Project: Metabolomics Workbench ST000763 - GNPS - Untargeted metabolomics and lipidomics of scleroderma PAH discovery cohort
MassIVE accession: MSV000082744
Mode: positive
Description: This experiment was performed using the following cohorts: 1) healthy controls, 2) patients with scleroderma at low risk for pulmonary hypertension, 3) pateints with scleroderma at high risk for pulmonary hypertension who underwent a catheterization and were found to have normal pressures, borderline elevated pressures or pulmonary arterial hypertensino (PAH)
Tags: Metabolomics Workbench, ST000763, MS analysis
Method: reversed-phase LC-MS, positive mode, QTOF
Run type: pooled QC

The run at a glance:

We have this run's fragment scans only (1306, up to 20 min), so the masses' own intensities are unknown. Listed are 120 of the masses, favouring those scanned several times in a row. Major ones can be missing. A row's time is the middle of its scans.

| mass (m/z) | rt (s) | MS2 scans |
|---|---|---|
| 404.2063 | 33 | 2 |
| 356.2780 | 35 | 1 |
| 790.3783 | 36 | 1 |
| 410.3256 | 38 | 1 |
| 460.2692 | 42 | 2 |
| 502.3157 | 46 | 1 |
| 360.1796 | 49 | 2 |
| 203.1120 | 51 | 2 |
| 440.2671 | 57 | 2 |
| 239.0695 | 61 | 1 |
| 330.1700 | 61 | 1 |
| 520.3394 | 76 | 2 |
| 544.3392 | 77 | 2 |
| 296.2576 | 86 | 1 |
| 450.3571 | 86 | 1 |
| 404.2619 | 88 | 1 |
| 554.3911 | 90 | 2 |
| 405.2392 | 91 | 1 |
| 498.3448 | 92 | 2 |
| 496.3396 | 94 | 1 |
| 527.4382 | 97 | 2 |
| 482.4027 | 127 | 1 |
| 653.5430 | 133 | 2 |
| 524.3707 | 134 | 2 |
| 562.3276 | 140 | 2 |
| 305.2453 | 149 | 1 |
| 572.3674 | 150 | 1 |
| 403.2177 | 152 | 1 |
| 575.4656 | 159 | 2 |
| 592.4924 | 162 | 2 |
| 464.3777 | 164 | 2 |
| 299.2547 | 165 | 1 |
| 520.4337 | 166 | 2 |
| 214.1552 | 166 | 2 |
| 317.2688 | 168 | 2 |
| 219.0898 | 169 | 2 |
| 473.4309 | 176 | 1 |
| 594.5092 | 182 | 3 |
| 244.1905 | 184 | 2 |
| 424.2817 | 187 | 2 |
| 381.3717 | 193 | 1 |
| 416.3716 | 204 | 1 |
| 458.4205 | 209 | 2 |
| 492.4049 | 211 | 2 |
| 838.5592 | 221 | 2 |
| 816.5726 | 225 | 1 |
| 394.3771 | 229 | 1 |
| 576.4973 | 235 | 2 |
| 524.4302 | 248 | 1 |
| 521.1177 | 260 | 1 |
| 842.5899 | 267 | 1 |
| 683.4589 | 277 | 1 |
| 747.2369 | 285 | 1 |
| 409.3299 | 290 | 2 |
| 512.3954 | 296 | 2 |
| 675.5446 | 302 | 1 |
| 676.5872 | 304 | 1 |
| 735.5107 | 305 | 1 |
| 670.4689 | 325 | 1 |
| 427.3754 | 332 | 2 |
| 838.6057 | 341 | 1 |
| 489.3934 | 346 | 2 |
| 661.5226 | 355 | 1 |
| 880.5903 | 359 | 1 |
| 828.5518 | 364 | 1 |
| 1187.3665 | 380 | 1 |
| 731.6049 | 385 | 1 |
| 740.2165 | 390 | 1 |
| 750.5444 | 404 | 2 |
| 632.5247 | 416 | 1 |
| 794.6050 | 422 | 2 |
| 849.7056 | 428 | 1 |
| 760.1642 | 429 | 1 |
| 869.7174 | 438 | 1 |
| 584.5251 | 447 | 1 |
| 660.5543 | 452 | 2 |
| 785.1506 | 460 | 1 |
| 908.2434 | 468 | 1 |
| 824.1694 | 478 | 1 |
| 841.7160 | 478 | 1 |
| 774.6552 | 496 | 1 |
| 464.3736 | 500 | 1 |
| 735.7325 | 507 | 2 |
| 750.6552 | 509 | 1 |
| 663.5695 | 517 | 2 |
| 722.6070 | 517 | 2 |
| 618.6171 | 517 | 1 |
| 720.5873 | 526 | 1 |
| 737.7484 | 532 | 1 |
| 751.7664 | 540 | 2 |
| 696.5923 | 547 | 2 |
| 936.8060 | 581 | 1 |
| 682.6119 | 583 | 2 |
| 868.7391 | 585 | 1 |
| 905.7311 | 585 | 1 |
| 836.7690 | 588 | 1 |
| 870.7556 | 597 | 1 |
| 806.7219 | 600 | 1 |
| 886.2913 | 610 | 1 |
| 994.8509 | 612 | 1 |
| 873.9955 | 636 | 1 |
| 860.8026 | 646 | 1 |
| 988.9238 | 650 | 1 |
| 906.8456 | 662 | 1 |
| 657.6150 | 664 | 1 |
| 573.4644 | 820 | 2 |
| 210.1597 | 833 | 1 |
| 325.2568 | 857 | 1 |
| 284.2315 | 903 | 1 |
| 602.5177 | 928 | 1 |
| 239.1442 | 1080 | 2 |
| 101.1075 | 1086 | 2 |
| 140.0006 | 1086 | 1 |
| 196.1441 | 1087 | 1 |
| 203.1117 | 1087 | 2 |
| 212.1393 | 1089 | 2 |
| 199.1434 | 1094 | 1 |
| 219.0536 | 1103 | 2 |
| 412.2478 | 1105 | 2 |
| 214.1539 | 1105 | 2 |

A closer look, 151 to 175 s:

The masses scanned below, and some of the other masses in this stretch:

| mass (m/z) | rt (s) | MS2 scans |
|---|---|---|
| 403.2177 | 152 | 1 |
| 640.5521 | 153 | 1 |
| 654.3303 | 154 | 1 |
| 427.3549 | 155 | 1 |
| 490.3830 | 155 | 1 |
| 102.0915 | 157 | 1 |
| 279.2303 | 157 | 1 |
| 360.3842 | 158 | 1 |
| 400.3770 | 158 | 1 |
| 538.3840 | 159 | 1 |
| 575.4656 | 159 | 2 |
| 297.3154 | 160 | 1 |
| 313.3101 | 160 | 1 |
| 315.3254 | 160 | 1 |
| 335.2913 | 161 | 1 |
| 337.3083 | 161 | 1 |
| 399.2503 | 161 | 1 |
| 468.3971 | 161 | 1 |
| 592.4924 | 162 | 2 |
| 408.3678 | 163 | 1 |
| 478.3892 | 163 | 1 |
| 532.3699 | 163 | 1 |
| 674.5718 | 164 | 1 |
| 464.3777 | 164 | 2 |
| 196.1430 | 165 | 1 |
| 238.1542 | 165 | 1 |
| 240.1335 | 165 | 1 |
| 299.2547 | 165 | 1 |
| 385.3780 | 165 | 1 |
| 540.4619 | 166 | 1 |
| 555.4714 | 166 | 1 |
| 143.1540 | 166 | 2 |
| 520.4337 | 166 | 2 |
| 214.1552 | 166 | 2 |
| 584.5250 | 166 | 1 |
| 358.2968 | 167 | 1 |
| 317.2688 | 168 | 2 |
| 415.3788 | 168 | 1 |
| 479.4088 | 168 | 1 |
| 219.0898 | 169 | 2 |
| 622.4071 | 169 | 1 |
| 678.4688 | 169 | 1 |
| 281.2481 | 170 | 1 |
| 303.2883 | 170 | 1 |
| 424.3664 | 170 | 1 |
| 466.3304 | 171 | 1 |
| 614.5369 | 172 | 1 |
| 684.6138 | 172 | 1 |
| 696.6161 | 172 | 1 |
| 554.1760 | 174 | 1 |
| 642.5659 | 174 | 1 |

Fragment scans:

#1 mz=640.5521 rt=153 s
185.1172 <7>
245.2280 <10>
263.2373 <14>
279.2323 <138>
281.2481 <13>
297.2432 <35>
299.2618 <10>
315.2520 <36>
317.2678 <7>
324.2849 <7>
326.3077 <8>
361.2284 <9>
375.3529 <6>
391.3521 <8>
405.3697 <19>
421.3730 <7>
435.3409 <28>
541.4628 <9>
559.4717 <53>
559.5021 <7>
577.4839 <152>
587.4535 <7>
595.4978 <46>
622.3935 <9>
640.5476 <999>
Best ion formula, uncertain: C38H74NO6+.
Peaks: 640.5476 C38H74NO6+ (precursor); 595.4978 C36H67O6+; 577.4839 C36H65O5+; 559.4717 C36H63O4+; 541.4628 C36H61O3+; 326.3077 C20H40NO2+; 317.2678 C18H37O4+; 315.2520 C18H35O4+; 297.2432 C18H33O3+; 281.2481 C18H33O2+; 279.2323 C18H31O2+; 263.2373 C18H31O+; 245.2280 C18H29+; 185.1172 C10H17O3+

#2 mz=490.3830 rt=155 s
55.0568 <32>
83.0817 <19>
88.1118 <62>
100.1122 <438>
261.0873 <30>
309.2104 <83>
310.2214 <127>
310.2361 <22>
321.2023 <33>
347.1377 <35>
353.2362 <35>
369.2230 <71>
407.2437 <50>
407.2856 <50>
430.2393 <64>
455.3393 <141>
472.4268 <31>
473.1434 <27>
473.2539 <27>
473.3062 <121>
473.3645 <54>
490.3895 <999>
Small ions: 100.1122 C6H14N+, 88.1118 C5H14N+. No confident formula. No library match.

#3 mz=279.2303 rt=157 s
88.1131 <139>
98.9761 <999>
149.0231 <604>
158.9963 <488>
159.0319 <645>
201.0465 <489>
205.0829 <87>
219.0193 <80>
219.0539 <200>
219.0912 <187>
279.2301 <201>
Best ion formula, uncertain: C18H31O2+. May be an in-source fragment. Much of the strong signal is not assigned to this ion.

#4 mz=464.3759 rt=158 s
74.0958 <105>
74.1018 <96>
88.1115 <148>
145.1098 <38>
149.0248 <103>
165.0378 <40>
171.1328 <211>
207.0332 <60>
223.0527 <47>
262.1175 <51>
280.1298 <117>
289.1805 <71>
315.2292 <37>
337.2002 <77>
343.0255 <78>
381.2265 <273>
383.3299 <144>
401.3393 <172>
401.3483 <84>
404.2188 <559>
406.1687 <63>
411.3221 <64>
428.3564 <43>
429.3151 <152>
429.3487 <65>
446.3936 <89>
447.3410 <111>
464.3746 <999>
Best ion formula, uncertain: C28H50NO4+. A better scan would help confirm this.

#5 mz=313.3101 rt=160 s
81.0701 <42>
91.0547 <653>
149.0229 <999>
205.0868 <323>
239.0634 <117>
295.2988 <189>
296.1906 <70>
Best ion formula, uncertain: C20H41O2+.

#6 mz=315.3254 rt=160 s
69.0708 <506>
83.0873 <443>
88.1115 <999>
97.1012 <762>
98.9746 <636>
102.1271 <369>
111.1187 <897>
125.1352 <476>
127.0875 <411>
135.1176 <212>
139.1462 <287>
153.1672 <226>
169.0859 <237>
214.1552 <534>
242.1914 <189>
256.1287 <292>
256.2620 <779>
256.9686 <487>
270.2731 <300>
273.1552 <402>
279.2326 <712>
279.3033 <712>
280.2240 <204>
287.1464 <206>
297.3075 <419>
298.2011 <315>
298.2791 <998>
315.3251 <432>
The ion is C20H43O2+. A better scan would help confirm this.

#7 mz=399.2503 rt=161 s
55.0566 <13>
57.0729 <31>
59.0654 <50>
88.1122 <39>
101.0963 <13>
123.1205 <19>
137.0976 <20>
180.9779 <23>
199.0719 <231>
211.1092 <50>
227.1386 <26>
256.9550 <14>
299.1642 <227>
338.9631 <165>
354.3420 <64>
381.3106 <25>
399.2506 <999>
Best ion formula, uncertain: C18H40O7P+. A better scan would help confirm this.

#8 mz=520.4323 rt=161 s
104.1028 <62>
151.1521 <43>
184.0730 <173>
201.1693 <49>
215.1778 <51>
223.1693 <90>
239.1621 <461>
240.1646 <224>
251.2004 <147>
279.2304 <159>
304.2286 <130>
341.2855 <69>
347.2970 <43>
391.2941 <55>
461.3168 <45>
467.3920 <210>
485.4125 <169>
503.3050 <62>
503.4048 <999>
Neutral losses: NH3 to 503.4048. Candidate ion formulas, none certain: C27H58N3O6+, score 0.09. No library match.

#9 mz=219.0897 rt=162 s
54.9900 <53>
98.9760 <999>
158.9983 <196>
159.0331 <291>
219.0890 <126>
Likely metal adduct ion.

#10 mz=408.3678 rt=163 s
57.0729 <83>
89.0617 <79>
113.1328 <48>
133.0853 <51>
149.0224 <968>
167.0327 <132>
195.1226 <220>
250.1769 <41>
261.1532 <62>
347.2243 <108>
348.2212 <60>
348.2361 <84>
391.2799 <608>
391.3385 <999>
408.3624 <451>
Best ion formula, uncertain: C22H50NO5+. Another ion of the same compound would help confirm this.

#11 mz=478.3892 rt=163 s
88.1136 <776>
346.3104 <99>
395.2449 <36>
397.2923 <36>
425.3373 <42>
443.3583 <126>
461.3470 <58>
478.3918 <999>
The ion is C29H52NO4+. A better scan would help confirm this.

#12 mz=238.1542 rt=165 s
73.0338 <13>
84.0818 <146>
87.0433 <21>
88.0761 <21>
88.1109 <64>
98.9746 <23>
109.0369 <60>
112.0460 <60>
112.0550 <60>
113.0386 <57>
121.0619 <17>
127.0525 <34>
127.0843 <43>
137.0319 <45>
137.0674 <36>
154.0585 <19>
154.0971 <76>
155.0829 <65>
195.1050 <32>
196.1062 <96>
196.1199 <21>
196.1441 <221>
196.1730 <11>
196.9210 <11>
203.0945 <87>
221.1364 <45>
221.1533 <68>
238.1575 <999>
Neutral losses: C2H2O to 196.1441. Small ions: 154.0971 C7H12N3O+, 88.0761 C4H10NO+, 87.0433 C4H7O2+, 84.0818 C5H10N+. Commonly read as 84.0818 (lysine or pipecolate immonium), though other structures fit. No confident formula. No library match.

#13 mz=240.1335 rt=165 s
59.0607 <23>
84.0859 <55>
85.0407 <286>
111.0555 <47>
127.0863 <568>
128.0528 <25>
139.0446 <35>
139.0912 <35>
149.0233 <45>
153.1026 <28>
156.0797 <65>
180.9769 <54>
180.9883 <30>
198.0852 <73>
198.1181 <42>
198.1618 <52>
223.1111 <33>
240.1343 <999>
Small ions: 111.0555 C5H7N2O+, 85.0407 C3H5N2O+. Candidate ion formulas, none certain: C11H18N3O3+, score 0.10. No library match.

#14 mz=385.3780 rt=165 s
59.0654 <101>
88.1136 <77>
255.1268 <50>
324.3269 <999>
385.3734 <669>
Candidate ion formulas, none certain: C23H49N2O2+, score 0.32. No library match.

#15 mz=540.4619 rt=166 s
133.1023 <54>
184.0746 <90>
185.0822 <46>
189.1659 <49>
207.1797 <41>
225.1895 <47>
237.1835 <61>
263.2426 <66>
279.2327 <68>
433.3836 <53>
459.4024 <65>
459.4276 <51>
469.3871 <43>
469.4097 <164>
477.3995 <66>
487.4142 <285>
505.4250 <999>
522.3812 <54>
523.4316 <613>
Best ion formula, uncertain: C32H62NO5+.
Peaks: 505.4250 C32H57O4+; 487.4142 C32H55O3+; 469.3871 C28H53O5+; 459.4024 C27H55O5+; 279.2327 C18H31O2+; 185.0822 C9H13O4+; 133.1023 C10H13+

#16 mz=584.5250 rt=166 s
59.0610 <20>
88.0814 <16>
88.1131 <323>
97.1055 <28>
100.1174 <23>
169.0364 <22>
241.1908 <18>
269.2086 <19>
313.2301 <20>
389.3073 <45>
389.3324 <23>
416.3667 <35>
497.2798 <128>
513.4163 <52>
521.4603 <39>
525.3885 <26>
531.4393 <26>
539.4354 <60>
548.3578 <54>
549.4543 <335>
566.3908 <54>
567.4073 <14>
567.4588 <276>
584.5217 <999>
Best ion formula, uncertain: C35H70NO5+.

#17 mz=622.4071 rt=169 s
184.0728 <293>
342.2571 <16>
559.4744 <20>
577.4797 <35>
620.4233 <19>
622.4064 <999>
Probably PC 23:1;O, C31H60NO9P, as [M+H]+.
Peaks: 622.4064 C31H61NO9P+ (precursor); 184.0728 C5H15NO4P+

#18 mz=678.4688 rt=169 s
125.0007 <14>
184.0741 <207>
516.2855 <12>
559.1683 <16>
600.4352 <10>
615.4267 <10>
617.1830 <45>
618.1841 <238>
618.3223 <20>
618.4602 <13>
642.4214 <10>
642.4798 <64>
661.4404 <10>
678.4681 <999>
Best ion formula, uncertain: C35H69NO9P+.

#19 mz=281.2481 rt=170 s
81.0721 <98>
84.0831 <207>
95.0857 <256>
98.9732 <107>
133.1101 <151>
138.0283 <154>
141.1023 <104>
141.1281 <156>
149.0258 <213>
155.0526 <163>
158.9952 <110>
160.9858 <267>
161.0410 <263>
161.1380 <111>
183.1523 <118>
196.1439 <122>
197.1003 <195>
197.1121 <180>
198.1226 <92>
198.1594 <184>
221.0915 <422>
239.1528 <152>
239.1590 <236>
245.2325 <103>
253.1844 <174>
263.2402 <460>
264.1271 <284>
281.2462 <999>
Best ion formula, uncertain: C18H33O2+.

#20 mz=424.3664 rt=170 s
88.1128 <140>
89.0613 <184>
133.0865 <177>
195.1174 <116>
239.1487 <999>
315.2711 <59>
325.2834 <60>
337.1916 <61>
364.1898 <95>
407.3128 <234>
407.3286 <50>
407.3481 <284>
Small ions: 133.0865 C6H13O3+, 88.1128 C5H14N+. Commonly read as 133.0865 (polyethylene glycol unit), though other structures fit. No confident formula. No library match.

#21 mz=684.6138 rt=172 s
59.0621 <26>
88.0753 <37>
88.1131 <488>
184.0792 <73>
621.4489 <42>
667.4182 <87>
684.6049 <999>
Small ions: 88.1131 C5H14N+, 88.0753 C4H10NO+. No confident formula. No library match.

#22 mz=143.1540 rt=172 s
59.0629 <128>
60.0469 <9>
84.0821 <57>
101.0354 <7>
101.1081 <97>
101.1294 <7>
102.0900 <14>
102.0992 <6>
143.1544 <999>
Best ion formula, uncertain: C8H19N2+. Another ion of the same compound would help confirm this.

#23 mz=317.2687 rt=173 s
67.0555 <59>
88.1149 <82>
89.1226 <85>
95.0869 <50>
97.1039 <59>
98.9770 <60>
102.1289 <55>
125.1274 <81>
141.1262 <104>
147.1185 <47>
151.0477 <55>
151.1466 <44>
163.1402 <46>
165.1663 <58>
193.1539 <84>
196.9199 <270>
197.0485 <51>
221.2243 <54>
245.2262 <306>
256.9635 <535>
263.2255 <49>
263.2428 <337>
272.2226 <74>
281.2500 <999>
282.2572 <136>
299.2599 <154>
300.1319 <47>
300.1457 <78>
Ion C18H37O4+, likely [M+H]+ of C18H36O4; structure open.

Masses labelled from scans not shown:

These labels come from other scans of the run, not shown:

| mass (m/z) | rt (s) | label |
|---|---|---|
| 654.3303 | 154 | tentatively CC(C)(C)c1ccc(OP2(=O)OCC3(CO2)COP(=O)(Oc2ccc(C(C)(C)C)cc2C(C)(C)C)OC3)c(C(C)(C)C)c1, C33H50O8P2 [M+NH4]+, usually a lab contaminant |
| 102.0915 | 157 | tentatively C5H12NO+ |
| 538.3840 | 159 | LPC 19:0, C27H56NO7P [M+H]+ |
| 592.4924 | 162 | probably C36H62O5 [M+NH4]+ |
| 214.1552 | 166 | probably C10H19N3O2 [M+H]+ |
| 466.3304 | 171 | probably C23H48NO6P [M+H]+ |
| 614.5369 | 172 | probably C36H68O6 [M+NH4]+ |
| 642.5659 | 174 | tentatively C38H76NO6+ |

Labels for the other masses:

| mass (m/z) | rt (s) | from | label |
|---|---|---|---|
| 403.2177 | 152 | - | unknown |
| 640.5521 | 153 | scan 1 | tentatively C38H74NO6+ |
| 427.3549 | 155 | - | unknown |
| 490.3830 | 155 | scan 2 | unknown |
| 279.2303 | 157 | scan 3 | tentatively C18H31O2+ (the spectrum may be mixed) |
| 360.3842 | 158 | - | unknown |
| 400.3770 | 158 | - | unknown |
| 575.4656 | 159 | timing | probably [M+H]+ of the molecule that gives 592.4924 (C36H62O5) |
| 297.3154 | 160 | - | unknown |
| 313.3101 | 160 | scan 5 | tentatively C20H41O2+ |
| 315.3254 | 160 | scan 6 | probably C20H43O2+ |
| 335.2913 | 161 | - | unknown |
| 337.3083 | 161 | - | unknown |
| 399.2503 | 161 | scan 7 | tentatively C18H40O7P+ |
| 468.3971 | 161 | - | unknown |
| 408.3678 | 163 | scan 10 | tentatively C22H50NO5+ |
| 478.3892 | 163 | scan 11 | probably C29H52NO4+ |
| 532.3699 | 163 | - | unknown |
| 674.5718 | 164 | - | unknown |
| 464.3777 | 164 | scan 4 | tentatively C28H50NO4+ |
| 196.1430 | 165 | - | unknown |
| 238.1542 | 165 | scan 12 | unknown |
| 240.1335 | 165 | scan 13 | unknown |
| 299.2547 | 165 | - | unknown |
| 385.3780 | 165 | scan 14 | unknown |
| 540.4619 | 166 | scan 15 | tentatively C32H62NO5+ |
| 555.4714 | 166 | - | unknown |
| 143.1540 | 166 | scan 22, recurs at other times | tentatively C8H19N2+ (perhaps background, or a peak's tail) |
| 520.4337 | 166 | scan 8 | unknown |
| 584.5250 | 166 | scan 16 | tentatively C35H70NO5+ |
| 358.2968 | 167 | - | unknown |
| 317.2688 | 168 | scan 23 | probably C18H36O4 [M+H]+ |
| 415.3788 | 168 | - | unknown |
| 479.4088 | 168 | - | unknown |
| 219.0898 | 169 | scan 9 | probably a metal adduct ion |
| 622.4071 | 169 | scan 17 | likely PC 23:1;O, C31H60NO9P [M+H]+ |
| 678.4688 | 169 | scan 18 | tentatively C35H69NO9P+ |
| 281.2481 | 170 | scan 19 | tentatively C18H33O2+ |
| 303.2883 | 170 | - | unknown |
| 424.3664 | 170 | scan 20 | unknown |
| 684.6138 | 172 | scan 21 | unknown |
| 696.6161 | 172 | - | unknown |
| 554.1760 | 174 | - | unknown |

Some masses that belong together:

- At 162 s, 2 masses probably come from one molecule, C36H62O5: 592.4924 [M+NH4]+ and 575.4656 [M+H]+.